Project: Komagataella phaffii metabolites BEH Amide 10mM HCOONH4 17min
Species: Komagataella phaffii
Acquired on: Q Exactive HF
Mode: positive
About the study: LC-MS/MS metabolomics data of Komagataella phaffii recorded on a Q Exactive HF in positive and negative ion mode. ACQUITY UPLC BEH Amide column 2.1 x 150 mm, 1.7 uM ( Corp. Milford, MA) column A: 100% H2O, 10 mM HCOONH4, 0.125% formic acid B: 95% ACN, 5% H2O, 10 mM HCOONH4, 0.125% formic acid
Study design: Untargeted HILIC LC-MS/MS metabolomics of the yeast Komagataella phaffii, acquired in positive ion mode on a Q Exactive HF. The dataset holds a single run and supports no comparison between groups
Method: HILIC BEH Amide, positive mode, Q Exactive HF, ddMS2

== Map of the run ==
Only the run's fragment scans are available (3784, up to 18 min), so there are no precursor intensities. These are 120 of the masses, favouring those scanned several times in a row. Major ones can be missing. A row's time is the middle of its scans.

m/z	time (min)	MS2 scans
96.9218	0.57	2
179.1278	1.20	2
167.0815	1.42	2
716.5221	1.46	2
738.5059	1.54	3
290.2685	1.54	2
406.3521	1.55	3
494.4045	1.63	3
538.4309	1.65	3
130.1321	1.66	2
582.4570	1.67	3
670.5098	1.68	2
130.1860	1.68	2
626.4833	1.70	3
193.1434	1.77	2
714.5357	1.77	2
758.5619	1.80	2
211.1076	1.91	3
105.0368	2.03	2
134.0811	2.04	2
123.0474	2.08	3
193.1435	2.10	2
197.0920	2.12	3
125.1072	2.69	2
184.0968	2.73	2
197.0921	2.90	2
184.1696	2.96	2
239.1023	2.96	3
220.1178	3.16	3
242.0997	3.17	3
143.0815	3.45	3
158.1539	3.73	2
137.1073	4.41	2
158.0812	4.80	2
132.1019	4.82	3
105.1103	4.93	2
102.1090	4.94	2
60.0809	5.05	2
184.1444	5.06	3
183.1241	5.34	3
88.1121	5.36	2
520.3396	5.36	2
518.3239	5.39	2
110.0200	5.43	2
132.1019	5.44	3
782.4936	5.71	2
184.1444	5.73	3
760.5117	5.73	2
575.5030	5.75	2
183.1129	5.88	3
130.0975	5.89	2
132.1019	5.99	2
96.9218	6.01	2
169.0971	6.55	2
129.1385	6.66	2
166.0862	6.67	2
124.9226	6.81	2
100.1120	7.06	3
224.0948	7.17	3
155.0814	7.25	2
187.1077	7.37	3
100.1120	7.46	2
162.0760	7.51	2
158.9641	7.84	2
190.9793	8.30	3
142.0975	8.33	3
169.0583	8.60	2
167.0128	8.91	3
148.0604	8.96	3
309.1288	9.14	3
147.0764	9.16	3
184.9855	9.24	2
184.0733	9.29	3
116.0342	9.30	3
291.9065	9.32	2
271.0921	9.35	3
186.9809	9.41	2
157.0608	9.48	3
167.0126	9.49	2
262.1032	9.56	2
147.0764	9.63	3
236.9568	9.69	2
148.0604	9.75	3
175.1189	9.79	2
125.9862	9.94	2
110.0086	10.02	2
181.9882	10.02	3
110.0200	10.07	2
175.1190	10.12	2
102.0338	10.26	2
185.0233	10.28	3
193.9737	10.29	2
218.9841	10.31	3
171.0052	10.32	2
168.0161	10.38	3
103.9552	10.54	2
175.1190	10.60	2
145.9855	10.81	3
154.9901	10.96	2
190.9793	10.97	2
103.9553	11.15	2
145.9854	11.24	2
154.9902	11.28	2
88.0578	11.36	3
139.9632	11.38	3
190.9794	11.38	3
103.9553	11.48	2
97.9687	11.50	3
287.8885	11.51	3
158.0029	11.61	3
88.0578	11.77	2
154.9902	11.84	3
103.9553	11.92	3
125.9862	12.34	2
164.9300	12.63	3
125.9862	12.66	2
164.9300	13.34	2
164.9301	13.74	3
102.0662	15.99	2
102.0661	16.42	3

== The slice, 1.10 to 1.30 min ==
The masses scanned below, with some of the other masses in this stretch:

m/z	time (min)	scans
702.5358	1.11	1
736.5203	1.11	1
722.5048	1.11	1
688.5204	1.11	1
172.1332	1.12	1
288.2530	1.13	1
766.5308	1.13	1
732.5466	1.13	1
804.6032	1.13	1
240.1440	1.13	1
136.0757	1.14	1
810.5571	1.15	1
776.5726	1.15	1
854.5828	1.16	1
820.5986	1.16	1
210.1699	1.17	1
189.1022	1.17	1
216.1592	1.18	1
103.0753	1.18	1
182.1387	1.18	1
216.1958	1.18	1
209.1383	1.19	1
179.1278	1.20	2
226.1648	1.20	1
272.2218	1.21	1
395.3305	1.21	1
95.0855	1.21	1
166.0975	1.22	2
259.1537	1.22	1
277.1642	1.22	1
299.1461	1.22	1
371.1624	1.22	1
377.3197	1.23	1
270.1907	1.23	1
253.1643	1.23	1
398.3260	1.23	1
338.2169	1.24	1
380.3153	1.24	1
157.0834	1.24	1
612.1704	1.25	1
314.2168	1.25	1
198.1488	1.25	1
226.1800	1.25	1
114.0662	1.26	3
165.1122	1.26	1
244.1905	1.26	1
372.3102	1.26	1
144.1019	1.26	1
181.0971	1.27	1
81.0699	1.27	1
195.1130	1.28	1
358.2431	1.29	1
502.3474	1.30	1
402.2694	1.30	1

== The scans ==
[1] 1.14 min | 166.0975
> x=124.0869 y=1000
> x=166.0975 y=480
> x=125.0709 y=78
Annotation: Likely formula C8H11N3O ([M+H]+, ion C8H12N3O+). Likely class: Organonitrogen compounds.
Peak formulas, by exact mass: 124.0869 = C6H10N3+; 125.0709 = C6H9N2O+; 166.0975 = C8H12N3O+ (precursor)
Possible structures for C8H11N3O [M+H]+ (probability): N-(4,6-dimethylpyrimidin-2-yl)acetamide, CC(=O)Nc1nc(C)cc(C)n1 (0.05); N-(2,5-dimethylpyrimidin-4-yl)acetamide, CC(=O)Nc1nc(C)ncc1C (in silico) (0.05); not listed (0.90)

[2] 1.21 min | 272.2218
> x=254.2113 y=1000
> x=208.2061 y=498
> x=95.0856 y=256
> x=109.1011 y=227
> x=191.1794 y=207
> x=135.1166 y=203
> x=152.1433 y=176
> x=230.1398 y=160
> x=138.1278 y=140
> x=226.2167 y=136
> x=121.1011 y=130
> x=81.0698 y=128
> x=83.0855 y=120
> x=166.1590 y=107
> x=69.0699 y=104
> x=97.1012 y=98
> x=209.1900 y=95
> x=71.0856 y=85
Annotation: Likely formula C15H29NO3 ([M+H]+, ion C15H30NO3+).
Peak formulas, by exact mass: 69.0699 = C5H9+; 71.0856 = C5H11+; 81.0698 = C6H9+; 83.0855 = C6H11+; 95.0856 = C7H11+; 97.1012 = C7H13+; 109.1011 = C8H13+; 121.1011 = C9H13+; 135.1166 = C10H15+; 138.1278 = C9H16N+; 152.1433 = C10H18N+; 166.1590 = C11H20N+; 191.1794 = C14H23+; 208.2061 = C14H26N+; 209.1900 = C14H25O+; 226.2167 = C14H28NO+; 254.2113 = C15H28NO2+
Possible structures for C15H29NO3 [M+H]+ (probability): 15-amino-15-oxopentadecanoic acid, NC(=O)CCCCCCCCCCCCCC(=O)O (in silico) (0.16); not listed (0.84)

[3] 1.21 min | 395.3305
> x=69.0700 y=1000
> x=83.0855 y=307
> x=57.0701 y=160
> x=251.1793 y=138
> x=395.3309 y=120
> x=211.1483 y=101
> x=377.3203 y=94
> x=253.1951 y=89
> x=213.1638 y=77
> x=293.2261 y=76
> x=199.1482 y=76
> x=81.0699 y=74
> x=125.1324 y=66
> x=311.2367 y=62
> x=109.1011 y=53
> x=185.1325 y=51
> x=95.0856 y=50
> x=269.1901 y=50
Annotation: Likely formula C28H42O ([M+H]+, ion C28H43O+). Likely class: Steroids and steroid derivatives.
Peak formulas, by exact mass: 57.0701 = C4H9+; 69.0700 = C5H9+; 81.0699 = C6H9+; 83.0855 = C6H11+; 95.0856 = C7H11+; 109.1011 = C8H13+; 125.1324 = C9H17+; 185.1325 = C14H17+; 199.1482 = C15H19+; 211.1483 = C16H19+; 213.1638 = C16H21+; 251.1793 = C19H23+; 253.1951 = C19H25+; 269.1901 = C19H25O+; 293.2261 = C22H29+; 311.2367 = C22H31O+; 377.3203 = C28H41+; 395.3309 = C28H43O+ (precursor)
Possible structures (probability): CC(C)C(C)C=CC(C)C1CC=C2C3=C(CCC21C)C1(C)CCC(O)CC1=CC3 as [M+H]+ (0.34); Cerevisterol, CC(C)C(C)C=CC(C)C1CCC2C3=CC(O)C4(O)CC(O)CCC4(C)C3CCC21C as [M+H-2H2O]+ (0.14); not listed (0.52)

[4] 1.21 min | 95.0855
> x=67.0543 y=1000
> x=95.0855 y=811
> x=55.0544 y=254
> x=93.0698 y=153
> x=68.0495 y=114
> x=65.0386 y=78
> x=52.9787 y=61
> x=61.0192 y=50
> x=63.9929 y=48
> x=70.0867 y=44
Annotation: The ion is C7H11+.
Peak formulas, by exact mass: 55.0544 = C4H7+; 65.0386 = C5H5+; 67.0543 = C5H7+; 95.0855 = C7H11+ (precursor)

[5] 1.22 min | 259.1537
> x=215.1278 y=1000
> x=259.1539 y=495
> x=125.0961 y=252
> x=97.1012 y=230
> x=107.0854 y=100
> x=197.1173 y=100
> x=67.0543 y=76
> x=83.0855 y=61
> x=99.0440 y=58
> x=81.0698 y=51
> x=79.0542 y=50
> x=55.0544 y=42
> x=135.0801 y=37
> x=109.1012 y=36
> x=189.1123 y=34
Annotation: Tentatively 1,4,7-trioxacyclohexadecane-8,16-dione, O=C1CCCCCCCC(=O)OCCOCCO1 (C13H22O5, [M+H]+).
Peak formulas, by exact mass: 55.0544 = C4H7+; 67.0543 = C5H7+; 79.0542 = C6H7+; 81.0698 = C6H9+; 83.0855 = C6H11+; 97.1012 = C7H13+; 99.0440 = C5H7O2+; 107.0854 = C8H11+; 125.0961 = C8H13O+; 197.1173 = C11H17O3+; 215.1278 = C11H19O4+; 259.1539 = C13H23O5+ (precursor)
Possible structures (probability): 1,4,7-trioxacyclohexadecane-8,16-dione, O=C1CCCCCCCC(=O)OCCOCCO1 as [M+H]+ (0.55); 9-[2-(2-hydroxyethoxy)ethoxy]-9-oxononanoic acid, O=C(O)CCCCCCCC(=O)OCCOCCO as [M+H-H2O]+ (0.05); bis(2-hydroxyethyl) nonanedioate, O=C(CCCCCCCC(=O)OCCO)OCCO as [M+H-H2O]+ (0.04); not listed (0.36)

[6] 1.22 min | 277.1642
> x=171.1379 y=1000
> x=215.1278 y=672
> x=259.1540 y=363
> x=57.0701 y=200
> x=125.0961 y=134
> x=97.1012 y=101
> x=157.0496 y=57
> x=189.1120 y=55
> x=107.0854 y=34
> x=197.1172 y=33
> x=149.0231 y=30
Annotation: Likely formula C13H24O6 ([M+H]+, ion C13H25O6+).
Peak formulas, by exact mass: 57.0701 = C4H9+; 97.1012 = C7H13+; 125.0961 = C8H13O+; 171.1379 = C10H19O2+; 189.1120 = C9H17O4+; 215.1278 = C11H19O4+; 259.1540 = C13H23O5+
Possible structures for C13H24O6 [M+H]+ (probability): bis(2-hydroxyethyl) nonanedioate, O=C(CCCCCCCC(=O)OCCO)OCCO (0.28); 9-[2-(2-hydroxyethoxy)ethoxy]-9-oxononanoic acid, O=C(O)CCCCCCCC(=O)OCCOCCO (0.09); bis(2-hydroxyethyl) 2-ethyl-3-propylbutanedioate, CCCC(C(=O)OCCO)C(CC)C(=O)OCCO (0.03); not listed (0.60)

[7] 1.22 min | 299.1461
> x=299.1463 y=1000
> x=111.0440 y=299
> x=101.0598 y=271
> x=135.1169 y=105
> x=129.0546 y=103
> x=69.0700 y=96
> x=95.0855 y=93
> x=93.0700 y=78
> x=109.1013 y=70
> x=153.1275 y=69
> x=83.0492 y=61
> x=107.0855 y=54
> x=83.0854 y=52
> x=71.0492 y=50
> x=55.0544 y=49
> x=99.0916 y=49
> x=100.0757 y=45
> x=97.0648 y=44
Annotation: Appears at about the same time as scan 6, and together they fit one molecule, C13H24O6, as [M+H]+ there and [M+Na]+ here. That would make the ion C13H24NaO6+.
Peak formulas, by exact mass: 55.0544 = C4H7+; 69.0700 = C5H9+; 71.0492 = C4H7O+; 83.0492 = C5H7O+; 83.0854 = C6H11+; 93.0700 = C7H9+; 95.0855 = C7H11+; 97.0648 = C6H9O+; 101.0598 = C5H9O2+; 107.0855 = C8H11+; 109.1013 = C8H13+; 111.0440 = C6H7O2+; 129.0546 = C6H9O3+; 135.1169 = C10H15+; 153.1275 = C10H17O+; 299.1463 = C13H24NaO6+ (precursor)

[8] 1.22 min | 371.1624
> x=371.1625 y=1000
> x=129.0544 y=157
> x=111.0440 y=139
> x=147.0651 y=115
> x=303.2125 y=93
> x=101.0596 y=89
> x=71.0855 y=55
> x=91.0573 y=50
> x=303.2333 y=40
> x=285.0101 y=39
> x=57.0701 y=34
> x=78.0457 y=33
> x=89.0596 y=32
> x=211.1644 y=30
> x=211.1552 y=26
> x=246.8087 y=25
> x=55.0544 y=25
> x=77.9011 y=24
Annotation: By mass alone: 147.0651 C6H11O4+, 129.0544 C6H9O3+, 111.0440 C6H7O2+, 101.0596 C5H9O2+, 89.0596 C4H9O2+, 71.0855 C5H11+, 57.0701 C4H9+, 55.0544 C4H7+.

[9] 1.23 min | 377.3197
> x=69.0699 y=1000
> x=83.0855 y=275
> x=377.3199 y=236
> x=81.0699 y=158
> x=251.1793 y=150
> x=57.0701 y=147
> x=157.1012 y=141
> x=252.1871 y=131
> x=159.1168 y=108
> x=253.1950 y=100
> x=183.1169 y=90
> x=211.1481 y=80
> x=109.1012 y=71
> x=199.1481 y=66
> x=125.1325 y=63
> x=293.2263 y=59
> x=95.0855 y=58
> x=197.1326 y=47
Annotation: Appears at about the same time as scan 3, and the two masses fit one molecule, C28H42O, as [M+H]+ there and [M+H-H2O]+ here. The ion is then C28H41+.
Peak formulas, by exact mass: 57.0701 = C4H9+; 69.0699 = C5H9+; 81.0699 = C6H9+; 83.0855 = C6H11+; 95.0855 = C7H11+; 109.1012 = C8H13+; 125.1325 = C9H17+; 157.1012 = C12H13+; 159.1168 = C12H15+; 183.1169 = C14H15+; 197.1326 = C15H17+; 199.1481 = C15H19+; 211.1481 = C16H19+; 251.1793 = C19H23+; 252.1871 = C19H24+•; 253.1950 = C19H25+; 293.2263 = C22H29+; 377.3199 = C28H41+ (precursor)

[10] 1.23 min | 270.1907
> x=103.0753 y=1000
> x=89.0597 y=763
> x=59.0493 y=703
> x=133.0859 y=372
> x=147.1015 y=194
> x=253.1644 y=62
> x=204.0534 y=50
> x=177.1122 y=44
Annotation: Best structure, with high confidence: 2,5,8,11,14-Pentaoxahexadecan-16-ol, COCCOCCOCCOCCOCCO (C11H24O6, [M+NH4]+).
Peak formulas, by exact mass: 59.0493 = C3H7O+; 89.0597 = C4H9O2+; 103.0753 = C5H11O2+ from *CCOCCOC; 133.0859 = C6H13O3+; 147.1015 = C7H15O3+ from *CCOCCOCCOC; 177.1122 = C8H17O4+; 253.1644 = C11H25O6+
Possible structures for C11H24O6 [M+NH4]+ (probability): 2,5,8,11,14-Pentaoxahexadecan-16-ol, COCCOCCOCCOCCOCCO (0.91); not listed (0.09)

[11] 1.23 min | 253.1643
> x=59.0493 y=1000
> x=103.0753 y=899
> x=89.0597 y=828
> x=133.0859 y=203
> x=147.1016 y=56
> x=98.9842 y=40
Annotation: Comes out with scan 10, and the two masses fit one molecule, C11H24O6, as [M+NH4]+ there and [M+H]+ here. [M+H]+, C11H24O6, COCCOCCOCCOCCOCCO, 2,5,8,11,14-Pentaoxahexadecan-16-ol [level 2].
Peak formulas, by exact mass: 59.0493 = C3H7O+; 89.0597 = C4H9O2+; 103.0753 = C5H11O2+ from *CCOCCOC; 133.0859 = C6H13O3+; 147.1016 = C7H15O3+ from *CCOCCOCCOC

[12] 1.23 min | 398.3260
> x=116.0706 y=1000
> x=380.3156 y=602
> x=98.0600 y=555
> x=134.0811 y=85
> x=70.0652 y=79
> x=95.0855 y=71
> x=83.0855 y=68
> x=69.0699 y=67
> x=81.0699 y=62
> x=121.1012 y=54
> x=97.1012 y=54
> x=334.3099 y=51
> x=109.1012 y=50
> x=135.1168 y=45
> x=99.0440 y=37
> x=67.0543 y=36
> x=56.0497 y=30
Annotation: The ion is C23H44NO4+.
Peak formulas, by exact mass: 69.0699 = C5H9+; 70.0652 = C4H8N+; 81.0699 = C6H9+; 83.0855 = C6H11+; 95.0855 = C7H11+; 97.1012 = C7H13+; 98.0600 = C5H8NO+; 109.1012 = C8H13+; 116.0706 = C5H10NO2+; 121.1012 = C9H13+; 134.0811 = C5H12NO3+; 135.1168 = C10H15+; 334.3099 = C22H40NO+; 380.3156 = C23H42NO3+

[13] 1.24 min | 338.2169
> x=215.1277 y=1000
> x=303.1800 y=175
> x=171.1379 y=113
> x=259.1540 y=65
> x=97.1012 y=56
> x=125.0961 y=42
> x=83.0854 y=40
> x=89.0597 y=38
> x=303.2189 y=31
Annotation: Likely formula C15H28O7 ([M+NH4]+, ion C15H32NO7+). Much of the strong signal is not assigned to this ion.

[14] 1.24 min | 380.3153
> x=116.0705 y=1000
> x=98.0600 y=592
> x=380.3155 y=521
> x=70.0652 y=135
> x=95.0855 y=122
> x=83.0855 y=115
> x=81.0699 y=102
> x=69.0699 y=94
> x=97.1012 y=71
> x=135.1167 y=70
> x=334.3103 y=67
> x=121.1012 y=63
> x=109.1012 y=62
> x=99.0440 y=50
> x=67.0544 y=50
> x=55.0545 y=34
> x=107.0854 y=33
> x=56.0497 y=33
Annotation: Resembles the [M+H]+ spectrum of FA 18:1 amide of gamma-aminobutyric acid (m/z 368.3159); the precursor differs by +C. Likely C23H41NO3, observed as [M+H]+. The link is tentative.
Peak formulas, by exact mass: 81.0699 = C6H9+; 83.0855 = C6H11+; 95.0855 = C7H11+; 97.1012 = C7H13+; 98.0600 = C5H8NO+; 99.0440 = C5H7O2+; 107.0854 = C8H11+; 109.1012 = C8H13+; 116.0705 = C5H10NO2+; 121.1012 = C9H13+; 135.1167 = C10H15+; 380.3155 = C23H42NO3+ (precursor)

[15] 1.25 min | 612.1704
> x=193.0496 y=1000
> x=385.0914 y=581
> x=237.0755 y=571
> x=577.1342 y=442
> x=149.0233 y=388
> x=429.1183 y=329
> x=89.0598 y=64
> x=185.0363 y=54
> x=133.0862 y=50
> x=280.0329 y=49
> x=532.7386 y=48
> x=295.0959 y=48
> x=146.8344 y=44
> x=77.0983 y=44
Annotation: [M+NH4]+ of C30H26O13; a weak lead is O=C(O)c1ccc(C(=O)OCCOC(=O)c2ccc(C(=O)OCCOC(=O)c3ccc(C(=O)OCCO)cc3)cc2)cc1 or something close to it. Likely class: Carboxylic acids and derivatives.
Peak formulas, by exact mass: 89.0598 = C4H9O2+; 133.0862 = C6H13O3+; 149.0233 = C8H5O3+; 193.0496 = C10H9O4+; 237.0755 = C12H13O5+; 295.0959 = C18H15O4+; 385.0914 = C20H17O8+; 429.1183 = C22H21O9+; 577.1342 = C30H25O12+
Possible structures for C30H26O13 [M+NH4]+ (probability): O=C(O)c1ccc(C(=O)OCCOC(=O)c2ccc(C(=O)OCCOC(=O)c3ccc(C(=O)OCCO)cc3)cc2)cc1 (0.26); not listed (0.74)

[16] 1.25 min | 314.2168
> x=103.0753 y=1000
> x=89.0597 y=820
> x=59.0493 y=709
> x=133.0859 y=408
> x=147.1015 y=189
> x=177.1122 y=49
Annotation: Likely hexaethylene glycol monomethyl ether, COCCOCCOCCOCCOCCOCCO (C13H28O7, [M+NH4]+). Likely class: Organooxygen compounds.
Peak formulas, by exact mass: 59.0493 = C3H7O+; 89.0597 = C4H9O2+; 103.0753 = C5H11O2+ from *CCOCCOC; 133.0859 = C6H13O3+; 147.1015 = C7H15O3+ from *CCOCCOCCOC
Possible structures for C13H28O7 [M+NH4]+ (probability): hexaethylene glycol monomethyl ether, COCCOCCOCCOCCOCCOCCO (0.78); not listed (0.22)

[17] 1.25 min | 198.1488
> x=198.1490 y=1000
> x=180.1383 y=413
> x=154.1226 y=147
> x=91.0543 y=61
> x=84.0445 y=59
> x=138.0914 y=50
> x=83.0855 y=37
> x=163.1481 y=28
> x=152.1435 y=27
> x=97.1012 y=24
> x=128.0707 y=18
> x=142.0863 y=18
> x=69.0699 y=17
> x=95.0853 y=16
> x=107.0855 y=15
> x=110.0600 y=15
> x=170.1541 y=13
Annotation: The ion is C11H20NO2+.
Peak formulas, by exact mass: 69.0699 = C5H9+; 83.0855 = C6H11+; 84.0445 = C4H6NO+; 91.0543 = C7H7+; 97.1012 = C7H13+; 128.0707 = C6H10NO2+; 138.0914 = C8H12NO+; 142.0863 = C7H12NO2+; 152.1435 = C10H18N+; 154.1226 = C9H16NO+; 180.1383 = C11H18NO+; 198.1490 = C11H20NO2+ (precursor)

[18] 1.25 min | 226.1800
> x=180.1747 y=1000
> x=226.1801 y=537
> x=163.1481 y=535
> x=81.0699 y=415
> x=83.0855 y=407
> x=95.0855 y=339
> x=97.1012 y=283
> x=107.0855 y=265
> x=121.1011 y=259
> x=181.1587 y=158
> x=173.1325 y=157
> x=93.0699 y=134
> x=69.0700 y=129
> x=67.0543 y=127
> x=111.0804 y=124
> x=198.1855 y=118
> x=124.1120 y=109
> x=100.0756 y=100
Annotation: The ion is C13H24NO2+.
Peak formulas, by exact mass: 67.0543 = C5H7+; 69.0700 = C5H9+; 81.0699 = C6H9+; 83.0855 = C6H11+; 93.0699 = C7H9+; 95.0855 = C7H11+; 97.1012 = C7H13+; 100.0756 = C5H10NO+; 107.0855 = C8H11+; 111.0804 = C7H11O+; 121.1011 = C9H13+; 124.1120 = C8H14N+; 163.1481 = C12H19+; 173.1325 = C13H17+; 180.1747 = C12H22N+; 181.1587 = C12H21O+; 198.1855 = C12H24NO+; 226.1801 = C13H24NO2+ (precursor)

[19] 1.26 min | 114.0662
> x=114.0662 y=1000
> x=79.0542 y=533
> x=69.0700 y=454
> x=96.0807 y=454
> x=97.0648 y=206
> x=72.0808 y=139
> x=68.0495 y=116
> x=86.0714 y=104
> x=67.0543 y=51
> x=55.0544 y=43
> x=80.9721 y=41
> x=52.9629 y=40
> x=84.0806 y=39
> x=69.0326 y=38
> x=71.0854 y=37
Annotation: The ion is C4H8N3O+.

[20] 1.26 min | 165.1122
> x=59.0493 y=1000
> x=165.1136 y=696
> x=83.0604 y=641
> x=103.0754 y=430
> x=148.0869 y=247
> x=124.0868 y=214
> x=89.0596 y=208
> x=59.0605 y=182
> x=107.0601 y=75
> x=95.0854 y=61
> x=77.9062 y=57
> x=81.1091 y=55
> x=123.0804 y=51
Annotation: The ion is C7H17O4+. Likely class: Organooxygen compounds.
Peak formulas, by exact mass: 59.0493 = C3H7O+; 89.0596 = C4H9O2+; 103.0754 = C5H11O2+; 165.1136 = C7H17O4+ (precursor)

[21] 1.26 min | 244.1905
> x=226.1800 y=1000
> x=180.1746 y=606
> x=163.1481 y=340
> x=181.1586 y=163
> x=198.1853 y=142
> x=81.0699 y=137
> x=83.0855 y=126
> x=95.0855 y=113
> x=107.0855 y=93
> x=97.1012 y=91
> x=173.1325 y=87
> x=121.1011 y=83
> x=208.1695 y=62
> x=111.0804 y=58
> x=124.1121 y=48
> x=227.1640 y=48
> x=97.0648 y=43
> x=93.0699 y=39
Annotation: Likely formula C13H25NO3 ([M+H]+, ion C13H26NO3+). Likely class: Fatty Acyls.
Peak formulas, by exact mass: 81.0699 = C6H9+; 83.0855 = C6H11+; 95.0855 = C7H11+; 97.0648 = C6H9O+; 97.1012 = C7H13+; 107.0855 = C8H11+; 111.0804 = C7H11O+; 121.1011 = C9H13+; 124.1121 = C8H14N+; 163.1481 = C12H19+; 173.1325 = C13H17+; 180.1746 = C12H22N+; 181.1586 = C12H21O+; 198.1853 = C12H24NO+; 208.1695 = C13H22NO+; 226.1800 = C13H24NO2+; 227.1640 = C13H23O3+
Possible structures for C13H25NO3 [M+H]+ (probability): 13-amino-13-oxotridecanoic acid, NC(=O)CCCCCCCCCCCC(=O)O (in silico) (0.21); not listed (0.79)

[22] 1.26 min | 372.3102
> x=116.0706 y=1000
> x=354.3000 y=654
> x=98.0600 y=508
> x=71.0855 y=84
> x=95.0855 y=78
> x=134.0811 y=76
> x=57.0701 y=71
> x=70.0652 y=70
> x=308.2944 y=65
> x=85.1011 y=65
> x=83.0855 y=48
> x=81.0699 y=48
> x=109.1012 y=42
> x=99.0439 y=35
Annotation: Level 3: related to the [M+H]+ ion of 3-hydroxyheptadecanoyl proline, CCCCCCCCCCCCCCC(O)CC(=O)N1CCCC1C(=O)O, with -C (-12.0000 Da). Formula C21H41NO4, [M+H]+. The scaffold is a hypothesis.
Peak formulas, by exact mass: 57.0701 = C4H9+; 70.0652 = C4H8N+; 71.0855 = C5H11+; 81.0699 = C6H9+; 83.0855 = C6H11+; 85.1011 = C6H13+; 95.0855 = C7H11+; 109.1012 = C8H13+; 116.0706 = C5H10NO2+; 308.2944 = C20H38NO+; 354.3000 = C21H40NO3+

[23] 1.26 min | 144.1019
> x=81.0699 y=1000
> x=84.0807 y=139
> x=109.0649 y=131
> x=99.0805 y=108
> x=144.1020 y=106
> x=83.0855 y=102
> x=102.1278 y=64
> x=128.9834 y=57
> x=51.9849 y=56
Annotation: The ion is C7H14NO2+.
Peak formulas, by exact mass: 81.0699 = C6H9+; 83.0855 = C6H11+; 84.0807 = C5H10N+; 99.0805 = C6H11O+; 109.0649 = C7H9O+; 144.1020 = C7H14NO2+ (precursor)

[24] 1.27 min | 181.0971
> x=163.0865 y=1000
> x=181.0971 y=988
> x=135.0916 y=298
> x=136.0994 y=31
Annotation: The ion is C9H13N2O2+.
Peak formulas, by exact mass: 135.0916 = C8H11N2+; 163.0865 = C9H11N2O+; 181.0971 = C9H13N2O2+ (precursor)

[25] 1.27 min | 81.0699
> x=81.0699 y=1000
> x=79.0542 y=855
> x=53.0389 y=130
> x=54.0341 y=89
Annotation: The ion is C6H9+. May be an in-source fragment.

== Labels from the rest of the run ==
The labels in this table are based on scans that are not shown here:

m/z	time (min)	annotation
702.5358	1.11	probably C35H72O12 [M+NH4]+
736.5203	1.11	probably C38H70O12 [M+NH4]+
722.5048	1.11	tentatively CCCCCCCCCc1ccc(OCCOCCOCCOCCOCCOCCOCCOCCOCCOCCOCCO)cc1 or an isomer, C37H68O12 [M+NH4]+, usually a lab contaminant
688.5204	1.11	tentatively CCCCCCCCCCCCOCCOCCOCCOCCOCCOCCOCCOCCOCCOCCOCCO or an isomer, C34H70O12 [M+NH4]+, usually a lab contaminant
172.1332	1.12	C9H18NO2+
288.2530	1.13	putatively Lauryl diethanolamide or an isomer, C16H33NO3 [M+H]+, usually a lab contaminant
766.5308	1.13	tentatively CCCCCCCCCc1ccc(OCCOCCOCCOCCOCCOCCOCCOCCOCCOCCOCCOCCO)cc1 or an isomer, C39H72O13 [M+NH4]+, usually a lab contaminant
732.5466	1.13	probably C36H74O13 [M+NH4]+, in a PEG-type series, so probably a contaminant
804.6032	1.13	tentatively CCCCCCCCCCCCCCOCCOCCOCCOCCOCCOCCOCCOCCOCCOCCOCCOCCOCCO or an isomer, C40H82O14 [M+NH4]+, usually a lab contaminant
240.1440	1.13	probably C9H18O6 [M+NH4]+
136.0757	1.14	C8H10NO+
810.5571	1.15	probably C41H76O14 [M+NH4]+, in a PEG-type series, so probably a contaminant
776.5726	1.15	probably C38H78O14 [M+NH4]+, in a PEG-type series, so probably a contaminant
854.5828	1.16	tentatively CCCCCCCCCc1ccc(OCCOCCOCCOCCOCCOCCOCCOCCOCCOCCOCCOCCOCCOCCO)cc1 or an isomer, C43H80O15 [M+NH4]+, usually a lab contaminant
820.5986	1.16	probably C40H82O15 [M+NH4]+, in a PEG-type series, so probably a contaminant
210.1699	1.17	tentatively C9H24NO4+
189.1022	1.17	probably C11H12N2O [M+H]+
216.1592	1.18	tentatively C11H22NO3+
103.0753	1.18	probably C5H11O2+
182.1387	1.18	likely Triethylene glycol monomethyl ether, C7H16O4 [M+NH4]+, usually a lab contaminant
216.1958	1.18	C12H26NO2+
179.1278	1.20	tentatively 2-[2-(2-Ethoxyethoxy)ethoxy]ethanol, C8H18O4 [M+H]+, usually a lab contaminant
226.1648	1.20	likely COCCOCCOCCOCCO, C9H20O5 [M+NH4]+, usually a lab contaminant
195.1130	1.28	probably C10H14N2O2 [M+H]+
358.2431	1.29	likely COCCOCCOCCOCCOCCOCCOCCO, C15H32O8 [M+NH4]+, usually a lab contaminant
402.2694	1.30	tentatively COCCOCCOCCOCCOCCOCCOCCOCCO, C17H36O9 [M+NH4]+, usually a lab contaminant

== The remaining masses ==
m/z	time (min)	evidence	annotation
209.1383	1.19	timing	probably [M+H]+ of the molecule that gives 226.1648 (likely COCCOCCOCCOCCO), usually a lab contaminant
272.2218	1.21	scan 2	probably C15H29NO3 [M+H]+
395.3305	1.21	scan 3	probably C28H42O [M+H]+
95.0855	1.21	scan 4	C7H11+
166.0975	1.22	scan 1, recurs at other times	probably C8H11N3O [M+H]+ (perhaps background, or a peak's tail)
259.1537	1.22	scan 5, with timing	tentatively 1,4,7-trioxacyclohexadecane-8,16-dione, C13H22O5 [M+H]+, usually a lab contaminant, though it may just be [M+H-H2O]+ of the molecule that gives 277.1642 (C13H24O6)
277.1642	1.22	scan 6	probably C13H24O6 [M+H]+
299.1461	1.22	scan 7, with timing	probably [M+Na]+ of the molecule that gives 277.1642 (C13H24O6)
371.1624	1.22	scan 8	unknown
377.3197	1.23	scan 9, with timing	probably [M+H-H2O]+ of the molecule that gives 395.3305 (C28H42O)
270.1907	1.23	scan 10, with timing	probably [M+NH4]+ of the molecule that gives 253.1643 (putatively 2,5,8,11,14-Pentaoxahexadecan-16-ol), usually a lab contaminant
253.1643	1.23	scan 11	putatively 2,5,8,11,14-Pentaoxahexadecan-16-ol, C11H24O6 [M+H]+, usually a lab contaminant
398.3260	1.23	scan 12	C23H44NO4+
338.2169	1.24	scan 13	probably C15H28O7 [M+NH4]+ (the spectrum may be mixed)
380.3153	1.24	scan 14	probably C23H41NO3 [M+H]+
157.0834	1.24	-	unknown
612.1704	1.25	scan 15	tentatively O=C(O)c1ccc(C(=O)OCCOC(=O)c2ccc(C(=O)OCCOC(=O)c3ccc(C(=O)OCCO)cc3)cc2)cc1 or an isomer, C30H26O13 [M+NH4]+, usually a lab contaminant
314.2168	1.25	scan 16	likely hexaethylene glycol monomethyl ether, C13H28O7 [M+NH4]+, usually a lab contaminant
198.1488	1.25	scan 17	C11H20NO2+
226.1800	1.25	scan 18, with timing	probably [M+H-H2O]+ of the molecule that gives 244.1905 (C13H25NO3)
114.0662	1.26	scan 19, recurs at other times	probably C4H8N3O+ (perhaps background, or a peak's tail)
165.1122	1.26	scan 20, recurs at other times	C7H17O4+ (perhaps background, or a peak's tail)
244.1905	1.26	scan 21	probably C13H25NO3 [M+H]+
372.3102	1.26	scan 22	probably C21H41NO4 [M+H]+
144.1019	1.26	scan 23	C7H14NO2+
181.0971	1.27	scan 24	C9H13N2O2+
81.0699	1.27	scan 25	probably C6H9+
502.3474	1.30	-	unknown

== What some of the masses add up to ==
- At 1.20 min, 2 masses probably come from one molecule, likely COCCOCCOCCOCCO (C9H20O5), usually a lab contaminant: 226.1648 [M+NH4]+ and 209.1383 [M+H]+.
- At 1.21 min, 2 masses probably come from one molecule, C28H42O: 395.3305 [M+H]+ and 377.3197 [M+H-H2O]+.
- At 1.22 min, 2 masses probably come from one molecule, C13H24O6: 277.1642 [M+H]+ and 299.1461 [M+Na]+.
- At 1.23 min, 2 masses probably come from one molecule, putatively 2,5,8,11,14-Pentaoxahexadecan-16-ol (C11H24O6), usually a lab contaminant: 253.1643 [M+H]+ and 270.1907 [M+NH4]+.
- At 1.26 min, 2 masses probably come from one molecule, C13H25NO3: 244.1905 [M+H]+ and 226.1800 [M+H-H2O]+.